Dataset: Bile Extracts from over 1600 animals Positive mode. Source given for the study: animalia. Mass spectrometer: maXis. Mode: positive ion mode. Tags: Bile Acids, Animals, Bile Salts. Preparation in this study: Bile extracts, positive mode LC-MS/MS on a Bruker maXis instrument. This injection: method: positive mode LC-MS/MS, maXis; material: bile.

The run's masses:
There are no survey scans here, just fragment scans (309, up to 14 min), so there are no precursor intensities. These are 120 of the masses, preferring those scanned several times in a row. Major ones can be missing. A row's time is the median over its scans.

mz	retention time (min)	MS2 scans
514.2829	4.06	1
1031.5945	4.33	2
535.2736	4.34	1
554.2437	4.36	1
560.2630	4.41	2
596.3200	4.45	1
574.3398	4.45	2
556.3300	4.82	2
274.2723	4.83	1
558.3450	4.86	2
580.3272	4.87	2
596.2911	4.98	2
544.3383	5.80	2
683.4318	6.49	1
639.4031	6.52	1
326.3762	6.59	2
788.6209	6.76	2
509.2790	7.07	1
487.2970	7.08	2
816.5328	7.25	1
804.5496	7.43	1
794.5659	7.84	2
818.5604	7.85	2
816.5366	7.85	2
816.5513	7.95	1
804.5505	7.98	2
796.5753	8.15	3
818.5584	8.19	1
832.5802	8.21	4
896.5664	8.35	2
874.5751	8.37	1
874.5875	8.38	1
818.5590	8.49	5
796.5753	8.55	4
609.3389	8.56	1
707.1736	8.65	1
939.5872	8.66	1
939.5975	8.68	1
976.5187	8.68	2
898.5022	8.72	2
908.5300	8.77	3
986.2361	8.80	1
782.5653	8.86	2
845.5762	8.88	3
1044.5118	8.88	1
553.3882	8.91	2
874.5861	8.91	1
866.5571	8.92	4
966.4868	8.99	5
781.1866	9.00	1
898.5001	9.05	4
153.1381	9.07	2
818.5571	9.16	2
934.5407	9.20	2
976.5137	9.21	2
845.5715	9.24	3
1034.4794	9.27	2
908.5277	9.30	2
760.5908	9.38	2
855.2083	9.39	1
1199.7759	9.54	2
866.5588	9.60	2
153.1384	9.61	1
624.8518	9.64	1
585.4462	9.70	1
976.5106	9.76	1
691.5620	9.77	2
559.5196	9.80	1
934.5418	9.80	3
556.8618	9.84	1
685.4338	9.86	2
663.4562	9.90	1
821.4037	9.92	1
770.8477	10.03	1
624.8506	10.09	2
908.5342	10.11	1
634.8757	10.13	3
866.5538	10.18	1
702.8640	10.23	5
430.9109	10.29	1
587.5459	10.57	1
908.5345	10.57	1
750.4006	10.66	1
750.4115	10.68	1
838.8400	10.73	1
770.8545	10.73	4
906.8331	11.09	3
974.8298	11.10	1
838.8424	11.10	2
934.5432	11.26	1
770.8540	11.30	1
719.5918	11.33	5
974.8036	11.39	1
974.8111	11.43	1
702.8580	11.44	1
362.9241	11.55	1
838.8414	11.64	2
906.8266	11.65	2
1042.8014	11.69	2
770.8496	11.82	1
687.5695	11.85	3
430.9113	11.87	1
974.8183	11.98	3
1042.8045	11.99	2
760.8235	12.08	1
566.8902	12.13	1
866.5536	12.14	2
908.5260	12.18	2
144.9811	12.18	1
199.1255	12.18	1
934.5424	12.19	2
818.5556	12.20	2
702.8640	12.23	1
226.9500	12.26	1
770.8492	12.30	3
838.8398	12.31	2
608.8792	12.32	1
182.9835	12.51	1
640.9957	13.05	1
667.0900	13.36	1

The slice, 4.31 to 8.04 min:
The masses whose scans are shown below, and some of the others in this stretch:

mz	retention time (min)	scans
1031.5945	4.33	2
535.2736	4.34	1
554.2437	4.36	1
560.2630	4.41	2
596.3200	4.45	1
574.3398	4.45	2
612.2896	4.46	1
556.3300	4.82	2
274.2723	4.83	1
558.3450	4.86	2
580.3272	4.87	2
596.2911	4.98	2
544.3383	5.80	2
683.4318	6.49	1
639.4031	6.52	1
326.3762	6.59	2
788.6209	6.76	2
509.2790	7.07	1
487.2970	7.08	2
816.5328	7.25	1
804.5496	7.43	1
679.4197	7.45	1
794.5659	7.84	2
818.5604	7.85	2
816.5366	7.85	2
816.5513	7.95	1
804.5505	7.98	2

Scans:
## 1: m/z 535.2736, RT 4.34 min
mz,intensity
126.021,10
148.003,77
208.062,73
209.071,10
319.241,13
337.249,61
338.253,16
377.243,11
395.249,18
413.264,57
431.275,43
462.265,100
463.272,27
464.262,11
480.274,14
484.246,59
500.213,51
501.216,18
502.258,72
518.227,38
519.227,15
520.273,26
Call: Best ion formula, uncertain: C27H44NaO7S+. Another ion of the same compound would help confirm this.

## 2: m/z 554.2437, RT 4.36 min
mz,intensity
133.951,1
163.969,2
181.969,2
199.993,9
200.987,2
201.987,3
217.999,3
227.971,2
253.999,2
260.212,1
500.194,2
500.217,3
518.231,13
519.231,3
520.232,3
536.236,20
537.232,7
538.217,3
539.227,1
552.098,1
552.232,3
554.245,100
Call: Best ion formula, uncertain: C29H36N3O8+. This scan alone may not settle the call.
Peaks:
  260.212: C16H26N3+
  500.217: C29H30N3O5+ (loss of 3 H2O)
  518.231: C29H32N3O6+ (loss of 2 H2O)
  536.236: C29H34N3O7+ (loss of H2O)
  538.217: C28H32N3O8+ (loss of CH4)
  554.245: precursor

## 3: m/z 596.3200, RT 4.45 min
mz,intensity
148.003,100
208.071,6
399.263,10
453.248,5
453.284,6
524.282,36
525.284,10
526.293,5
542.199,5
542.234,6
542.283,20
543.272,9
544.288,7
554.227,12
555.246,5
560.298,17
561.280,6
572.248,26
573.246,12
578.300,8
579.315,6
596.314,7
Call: Best ion formula, uncertain: C29H51NNaO8S+.
Possible structures for C29H51NO8S [M+Na]+ (probability):
  0.15 CC(CCC(O)C(C)C(=O)NCCS(=O)(=O)O)C1CCC2C3C(O)CC4CC(O)CCC4(C)C3CC(O)C12C
  0.85 none of these

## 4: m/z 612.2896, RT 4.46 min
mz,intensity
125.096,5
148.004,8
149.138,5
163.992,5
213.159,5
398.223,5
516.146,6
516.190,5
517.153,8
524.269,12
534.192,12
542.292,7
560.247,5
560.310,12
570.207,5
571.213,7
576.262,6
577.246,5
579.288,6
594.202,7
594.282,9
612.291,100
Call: Best ion formula, uncertain: C29H51KNO8S+. Another ion of the same compound would help confirm this.

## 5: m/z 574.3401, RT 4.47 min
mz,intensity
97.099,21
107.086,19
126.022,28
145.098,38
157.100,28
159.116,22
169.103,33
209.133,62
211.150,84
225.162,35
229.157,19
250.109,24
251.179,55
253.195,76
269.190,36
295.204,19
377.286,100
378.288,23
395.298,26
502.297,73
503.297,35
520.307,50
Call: [M+H]+ of C29H51NO8S; probably CC(CCC(O)C(C)C(=O)NCCS(=O)(=O)O)C1CCC2C3C(O)CC4CC(O)CCC4(C)C3CC(O)C12C or a near isomer.
Peaks:
  107.086: C8H11+
  126.022: C2H8NO3S+
  157.100: C12H13+
  159.116: C12H15+
  169.103: C10H17S+
  209.133: C16H17+
  225.162: C17H21+
  229.157: C16H21O+
  251.179: C19H23+
  253.195: C19H25+
  269.190: C19H25O+
  295.204: C21H27O+
  502.297: C29H44NO4S+
  520.307: C29H46NO5S+ (loss of 3 H2O)

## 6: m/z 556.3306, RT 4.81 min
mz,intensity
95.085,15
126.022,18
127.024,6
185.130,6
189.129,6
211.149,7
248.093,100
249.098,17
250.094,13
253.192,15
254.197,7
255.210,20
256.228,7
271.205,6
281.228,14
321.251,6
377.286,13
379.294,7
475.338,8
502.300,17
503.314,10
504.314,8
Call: Ion formula C29H50NO7S+; adduct and structure open. This scan alone may not settle the call.
Peaks:
  95.085: C7H11+
  126.022: C2H8NO3S+
  189.129: C10H21OS+
  211.149: C16H19+
  253.192: C19H25+
  255.210: C19H27+
  256.228: C15H30NO2+
  271.205: C19H27O+
  475.338: C29H47O5+ (loss of H3NO2S)
  502.300: C29H44NO4S+ (loss of 3 H2O)

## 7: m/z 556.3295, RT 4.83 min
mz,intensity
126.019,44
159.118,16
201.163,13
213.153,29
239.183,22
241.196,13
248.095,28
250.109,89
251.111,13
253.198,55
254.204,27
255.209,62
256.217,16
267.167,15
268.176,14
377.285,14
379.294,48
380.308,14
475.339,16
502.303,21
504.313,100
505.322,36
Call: Ion formula C29H50NO7S+; adduct and structure open.
Peaks:
  126.019: C5H4NO3+
  201.163: C15H21+
  239.183: C15H27S+
  248.095: C10H18NO4S+
  253.198: C16H29S+
  255.209: C19H27+
  268.176: C11H26NO6+
  475.339: C29H47O5+ (loss of H3NO2S)

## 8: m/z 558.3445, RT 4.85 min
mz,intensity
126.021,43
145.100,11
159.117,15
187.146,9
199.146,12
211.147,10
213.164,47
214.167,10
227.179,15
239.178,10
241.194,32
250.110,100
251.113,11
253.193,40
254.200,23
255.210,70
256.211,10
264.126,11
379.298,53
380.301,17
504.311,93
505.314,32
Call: Tentatively CC(CCCC(C)C1CCC2C3C(O)CC4CC(O)CCC4(C)C3CC(O)C12C)C(=O)NCCS(=O)(=O)O or a related isomer (C29H51NO7S, [M+H]+). Class: Steroids and steroid derivatives.
Possible structures for C29H51NO7S [M+H]+ (probability):
  0.27 CC(CCCC(C)C1CCC2C3C(O)CC4CC(O)CCC4(C)C3CC(O)C12C)C(=O)NCCS(=O)(=O)O
  0.06 CC(CCCC(C)C1C(O)CC2C3C(O)CC4CC(O)CCC4(C)C3CCC21C)C(=O)NCCS(=O)(=O)O (in silico)
  0.05 CC(CCCC(C)C1CCC2C3C(O)CC4CC(O)CC(O)C4(C)C3CCC12C)C(=O)NCCS(=O)(=O)O
  0.62 none of these
Peaks:
  126.021: C2H8NO3S+
  145.100: C11H13+
  159.117: C12H15+
  199.146: C15H19+
  211.147: C16H19+
  213.164: C16H21+
  227.179: C17H23+
  239.178: C18H23+
  241.194: C18H25+
  250.110: C10H20NO4S+
  253.193: C19H25+
  255.210: C19H27+
  264.126: C11H22NO4S+
  379.298: C27H39O+
  504.311: C29H46NO4S+ (loss of 3 H2O)

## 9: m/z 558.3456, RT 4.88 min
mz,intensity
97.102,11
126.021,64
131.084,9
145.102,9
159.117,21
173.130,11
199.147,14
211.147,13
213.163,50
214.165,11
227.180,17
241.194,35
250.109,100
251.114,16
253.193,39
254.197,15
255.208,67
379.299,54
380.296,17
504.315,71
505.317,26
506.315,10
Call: Tentatively CC(CCCC(C)C1CCC2C3C(O)CC4CC(O)CCC4(C)C3CC(O)C12C)C(=O)NCCS(=O)(=O)O or a related isomer (C29H51NO7S, [M+H]+).
Possible structures for C29H51NO7S [M+H]+ (probability):
  0.27 CC(CCCC(C)C1CCC2C3C(O)CC4CC(O)CCC4(C)C3CC(O)C12C)C(=O)NCCS(=O)(=O)O
  0.06 CC(CCCC(C)C1C(O)CC2C3C(O)CC4CC(O)CCC4(C)C3CCC21C)C(=O)NCCS(=O)(=O)O (in silico)
  0.05 CC(CCCC(C)C1CCC2C3C(O)CC4CC(O)CC(O)C4(C)C3CCC12C)C(=O)NCCS(=O)(=O)O
  0.62 none of these
Peaks:
  97.102: C7H13+
  126.021: C2H8NO3S+
  131.084: C10H11+
  145.102: C11H13+
  159.117: C12H15+
  199.147: C15H19+
  211.147: C16H19+
  213.163: C16H21+
  227.180: C17H23+
  241.194: C18H25+
  253.193: C19H25+
  255.208: C19H27+
  504.315: C29H46NO4S+ (loss of 3 H2O)
  506.315: C25H48NO7S+ (loss of C4H4)

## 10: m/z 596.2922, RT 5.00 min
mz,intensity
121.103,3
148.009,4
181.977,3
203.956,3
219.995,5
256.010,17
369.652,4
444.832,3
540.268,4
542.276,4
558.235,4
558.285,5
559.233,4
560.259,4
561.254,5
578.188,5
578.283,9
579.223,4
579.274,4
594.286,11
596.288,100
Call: Losses from the precursor: H2O to 578.283, H2O + NH3 to 561.254. No formula scored well. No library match.

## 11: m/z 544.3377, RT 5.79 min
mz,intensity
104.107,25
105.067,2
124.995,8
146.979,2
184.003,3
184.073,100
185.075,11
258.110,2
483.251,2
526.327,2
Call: Likely the lipid LPC 20:4 (C28H50NO7P, [M+H]+).
Peaks:
  104.107: C5H14NO+
  184.073: C5H15NO4P+

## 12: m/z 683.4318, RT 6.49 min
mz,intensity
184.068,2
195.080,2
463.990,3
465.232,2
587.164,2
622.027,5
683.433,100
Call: Best ion formula, uncertain: C35H64NaO11+. Another ion of the same compound would help confirm this.

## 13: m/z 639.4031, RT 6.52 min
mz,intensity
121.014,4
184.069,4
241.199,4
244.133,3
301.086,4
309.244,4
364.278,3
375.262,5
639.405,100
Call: Best ion formula, uncertain: C33H60NaO10+. This scan alone may not settle the call.

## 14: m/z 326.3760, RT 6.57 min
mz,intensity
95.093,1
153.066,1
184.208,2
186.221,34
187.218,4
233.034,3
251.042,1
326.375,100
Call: Tentatively Didecyl-dimethylammonium, CCCCCCCCCC[N+](C)(C)CCCCCCCCCC or a related isomer (C22H48N, [M]+). Class: Organonitrogen compounds. This scan alone may not settle the call.
Peaks:
  186.221: C12H28N+
  326.375: precursor

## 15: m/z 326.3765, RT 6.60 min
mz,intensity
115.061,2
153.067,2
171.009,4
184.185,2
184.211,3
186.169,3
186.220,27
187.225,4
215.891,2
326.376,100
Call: Tentatively Didecyl-dimethylammonium, CCCCCCCCCC[N+](C)(C)CCCCCCCCCC or a related isomer (C22H48N, [M]+).
Peaks:
  186.220: C12H28N+
  326.376: precursor

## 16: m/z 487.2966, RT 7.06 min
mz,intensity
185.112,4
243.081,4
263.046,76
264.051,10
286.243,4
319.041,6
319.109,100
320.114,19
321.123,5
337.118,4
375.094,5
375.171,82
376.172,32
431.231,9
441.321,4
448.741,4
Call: [M+H]+ of C29H43O4P; best candidate, uncertain: CC(C)(C)c1cc2c(c(C(C)(C)C)c1)OP(=O)(O)Oc1c(cc(C(C)(C)C)cc1C(C)(C)C)C2.
Possible structures for C29H43O4P [M+H]+ (probability):
  0.57 CC(C)(C)c1cc2c(c(C(C)(C)C)c1)OP(=O)(O)Oc1c(cc(C(C)(C)C)cc1C(C)(C)C)C2
  0.43 none of these
Peaks:
  243.081: C18H11O+
  263.046: C13H12O4P+
  319.109: C17H20O4P+
  321.123: C17H22O4P+
  375.171: C21H28O4P+
  431.231: C25H36O4P+ (loss of C4H8)

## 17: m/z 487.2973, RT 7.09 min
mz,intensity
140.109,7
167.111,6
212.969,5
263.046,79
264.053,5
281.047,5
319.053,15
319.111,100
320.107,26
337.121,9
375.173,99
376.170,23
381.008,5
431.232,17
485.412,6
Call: [M+H]+ of C29H43O4P; best candidate, uncertain: CC(C)(C)c1cc2c(c(C(C)(C)C)c1)OP(=O)(O)Oc1c(cc(C(C)(C)C)cc1C(C)(C)C)C2.
Possible structures for C29H43O4P [M+H]+ (probability):
  0.57 CC(C)(C)c1cc2c(c(C(C)(C)C)c1)OP(=O)(O)Oc1c(cc(C(C)(C)C)cc1C(C)(C)C)C2
  0.43 none of these
Peaks:
  263.046: C13H12O4P+
  319.111: C17H20O4P+
  375.173: C21H28O4P+
  431.232: C25H36O4P+ (loss of C4H8)

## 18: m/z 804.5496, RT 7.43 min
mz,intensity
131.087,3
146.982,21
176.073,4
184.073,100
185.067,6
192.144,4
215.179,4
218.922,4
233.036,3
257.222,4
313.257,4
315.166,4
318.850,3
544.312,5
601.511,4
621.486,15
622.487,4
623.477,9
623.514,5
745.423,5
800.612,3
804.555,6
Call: Likely formula C46H78NO8P ([M+H]+, ion C46H79NO8P+).
Peaks:
  184.073: C5H15NO4P+
  804.555: precursor

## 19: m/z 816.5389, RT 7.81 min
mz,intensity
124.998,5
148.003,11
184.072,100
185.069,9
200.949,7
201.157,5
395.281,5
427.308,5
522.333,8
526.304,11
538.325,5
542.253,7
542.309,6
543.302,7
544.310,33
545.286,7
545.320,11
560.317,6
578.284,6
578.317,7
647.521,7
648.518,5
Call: Best ion formula, uncertain: C43H79NO11P+.
Peaks:
  124.998: C2H6O4P+
  184.072: C5H15NO4P+
  522.333: C29H49NO5P+
  542.309: C24H49NO10P+
  545.286: C27H46O9P+
  545.320: C28H50O8P+
  560.317: C24H51NO11P+
  648.518: C39H70NO6+

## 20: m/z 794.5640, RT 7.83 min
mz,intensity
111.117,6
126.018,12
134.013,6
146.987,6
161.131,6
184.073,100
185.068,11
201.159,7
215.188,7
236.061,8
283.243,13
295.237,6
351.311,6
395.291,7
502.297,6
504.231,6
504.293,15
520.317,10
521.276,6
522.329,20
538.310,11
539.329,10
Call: Likely formula C45H82NO9P ([M+H-H2O]+, ion C45H81NO8P+).
Peaks:
  111.117: C8H15+
  126.018: C5H4NO3+
  161.131: C12H17+
  184.073: C5H15NO4P+
  283.243: C21H31+
  295.237: C15H36O3P+
  520.317: C29H47NO5P+

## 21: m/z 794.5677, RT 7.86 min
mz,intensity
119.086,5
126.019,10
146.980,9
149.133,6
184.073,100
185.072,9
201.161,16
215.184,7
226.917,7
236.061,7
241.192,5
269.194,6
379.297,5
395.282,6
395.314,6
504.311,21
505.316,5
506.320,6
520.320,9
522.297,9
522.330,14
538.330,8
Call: Likely formula C45H80NO8P ([M+H]+, ion C45H81NO8P+).
Peaks:
  119.086: C9H11+
  126.019: C5H4NO3+
  149.133: C11H17+
  184.073: C5H15NO4P+
  395.314: C24H43O4+
  504.311: C25H47NO7P+
  506.320: C25H49NO7P+
  520.320: C29H47NO5P+
  522.297: C28H45NO6P+
  538.330: C29H49NO6P+

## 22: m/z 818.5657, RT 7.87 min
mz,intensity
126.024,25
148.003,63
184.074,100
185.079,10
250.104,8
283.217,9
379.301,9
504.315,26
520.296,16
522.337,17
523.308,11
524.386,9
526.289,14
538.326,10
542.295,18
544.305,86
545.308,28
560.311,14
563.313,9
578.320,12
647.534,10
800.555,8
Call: Best ion formula, uncertain: C47H81NO8P+.
Peaks:
  379.301: C27H39O+
  524.386: C30H55NO4P+
  526.289: C27H45NO7P+
  538.326: C29H49NO6P+
  544.305: C27H47NO8P+
  560.311: C31H47NO6P+
  563.313: C31H48O7P+
  578.320: C31H49NO7P+
  800.555: C47H79NO7P+ (loss of H2O)

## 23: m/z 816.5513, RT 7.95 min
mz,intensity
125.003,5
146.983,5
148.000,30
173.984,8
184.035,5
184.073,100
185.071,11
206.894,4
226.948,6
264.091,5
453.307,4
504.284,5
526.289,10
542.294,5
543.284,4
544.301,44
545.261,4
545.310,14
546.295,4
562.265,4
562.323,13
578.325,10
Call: Best ion formula, uncertain: C47H79NO8P+.
Peaks:
  146.983: C4H4O4P+
  184.035: C4H11NO5P+
  184.073: C5H15NO4P+
  526.289: C27H45NO7P+
  543.284: C31H44O6P+
  544.301: C27H47NO8P+
  545.261: C30H42O7P+
  578.325: C31H49NO7P+

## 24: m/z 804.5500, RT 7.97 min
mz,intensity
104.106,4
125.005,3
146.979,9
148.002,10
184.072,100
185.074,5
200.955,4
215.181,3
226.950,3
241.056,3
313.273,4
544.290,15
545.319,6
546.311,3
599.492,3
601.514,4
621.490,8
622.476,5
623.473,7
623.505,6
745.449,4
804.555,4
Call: Likely formula C46H78NO8P ([M+H]+, ion C46H79NO8P+).
Peaks:
  104.106: C5H14NO+
  184.072: C5H15NO4P+
  545.319: C28H50O8P+
  804.555: precursor

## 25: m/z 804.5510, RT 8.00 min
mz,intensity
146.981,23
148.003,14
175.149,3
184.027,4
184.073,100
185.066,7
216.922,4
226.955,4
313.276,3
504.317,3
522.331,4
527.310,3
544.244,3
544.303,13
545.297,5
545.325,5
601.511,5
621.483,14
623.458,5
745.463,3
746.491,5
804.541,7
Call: Likely formula C46H78NO8P ([M+H]+, ion C46H79NO8P+). Class: Glycerophospholipids.
Peaks:
  184.073: C5H15NO4P+
  544.303: C27H47NO8P+
  545.325: C28H50O8P+

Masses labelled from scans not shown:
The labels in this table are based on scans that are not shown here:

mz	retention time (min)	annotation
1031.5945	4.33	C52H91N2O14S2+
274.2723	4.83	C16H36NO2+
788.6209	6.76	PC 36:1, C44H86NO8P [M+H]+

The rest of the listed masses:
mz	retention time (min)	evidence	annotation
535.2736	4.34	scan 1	tentatively C27H44NaO7S+
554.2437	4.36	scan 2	tentatively C29H36N3O8+
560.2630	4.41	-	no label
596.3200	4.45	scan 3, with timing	probably [M+Na]+ of the molecule that gives 574.3398 (C29H51NO8S)
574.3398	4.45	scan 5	likely CC(CCC(O)C(C)C(=O)NCCS(=O)(=O)O)C1CCC2C3C(O)CC4CC(O)CCC4(C)C3CC(O)C12C or an isomer, C29H51NO8S [M+H]+
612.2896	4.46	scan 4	tentatively C29H51KNO8S+
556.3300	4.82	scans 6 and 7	probably C29H50NO7S+
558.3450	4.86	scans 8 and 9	tentatively CC(CCCC(C)C1CCC2C3C(O)CC4CC(O)CCC4(C)C3CC(O)C12C)C(=O)NCCS(=O)(=O)O or an isomer, C29H51NO7S [M+H]+
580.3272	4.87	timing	probably [M+Na]+ of the molecule that gives 558.3450 (C29H51NO7S)
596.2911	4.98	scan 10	no label
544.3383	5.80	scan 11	likely LPC 20:4, C28H50NO7P [M+H]+
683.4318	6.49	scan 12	tentatively C35H64NaO11+
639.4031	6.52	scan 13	tentatively C33H60NaO10+
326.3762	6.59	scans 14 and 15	tentatively Didecyl-dimethylammonium or an isomer, C22H48N [M]+, usually a lab contaminant
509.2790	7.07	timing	probably [M+Na]+ of the molecule that gives 487.2970 (C29H43O4P), usually a lab contaminant
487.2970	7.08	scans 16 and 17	tentatively CC(C)(C)c1cc2c(c(C(C)(C)C)c1)OP(=O)(O)Oc1c(cc(C(C)(C)C)cc1C(C)(C)C)C2, C29H43O4P [M+H]+, usually a lab contaminant
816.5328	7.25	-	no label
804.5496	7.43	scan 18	probably C46H78NO8P [M+H]+
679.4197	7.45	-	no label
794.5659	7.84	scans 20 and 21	probably C45H82NO9P [M+H-H2O]+
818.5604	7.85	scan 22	tentatively C47H81NO8P+
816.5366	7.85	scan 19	tentatively C43H79NO11P+
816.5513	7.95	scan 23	tentatively C47H79NO8P+
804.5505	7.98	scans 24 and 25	probably C46H78NO8P [M+H]+

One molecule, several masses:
- At 4.45 min, 2 masses probably come from one molecule, likely CC(CCC(O)C(C)C(=O)NCCS(=O)(=O)O)C1CCC2C3C(O)CC4CC(O)CCC4(C)C3CC(O)C12C or an isomer (C29H51NO8S): 574.3398 [M+H]+ and 596.3200 [M+Na]+.
- At 4.86 min, 2 masses probably come from one molecule, tentatively CC(CCCC(C)C1CCC2C3C(O)CC4CC(O)CCC4(C)C3CC(O)C12C)C(=O)NCCS(=O)(=O)O or an isomer (C29H51NO7S): 558.3450 [M+H]+ and 580.3272 [M+Na]+.
- At 7.08 min, 2 masses probably come from one molecule, tentatively CC(C)(C)c1cc2c(c(C(C)(C)C)c1)OP(=O)(O)Oc1c(cc(C(C)(C)C)cc1C(C)(C)C)C2 (C29H43O4P), usually a lab contaminant: 487.2970 [M+H]+ and 509.2790 [M+Na]+.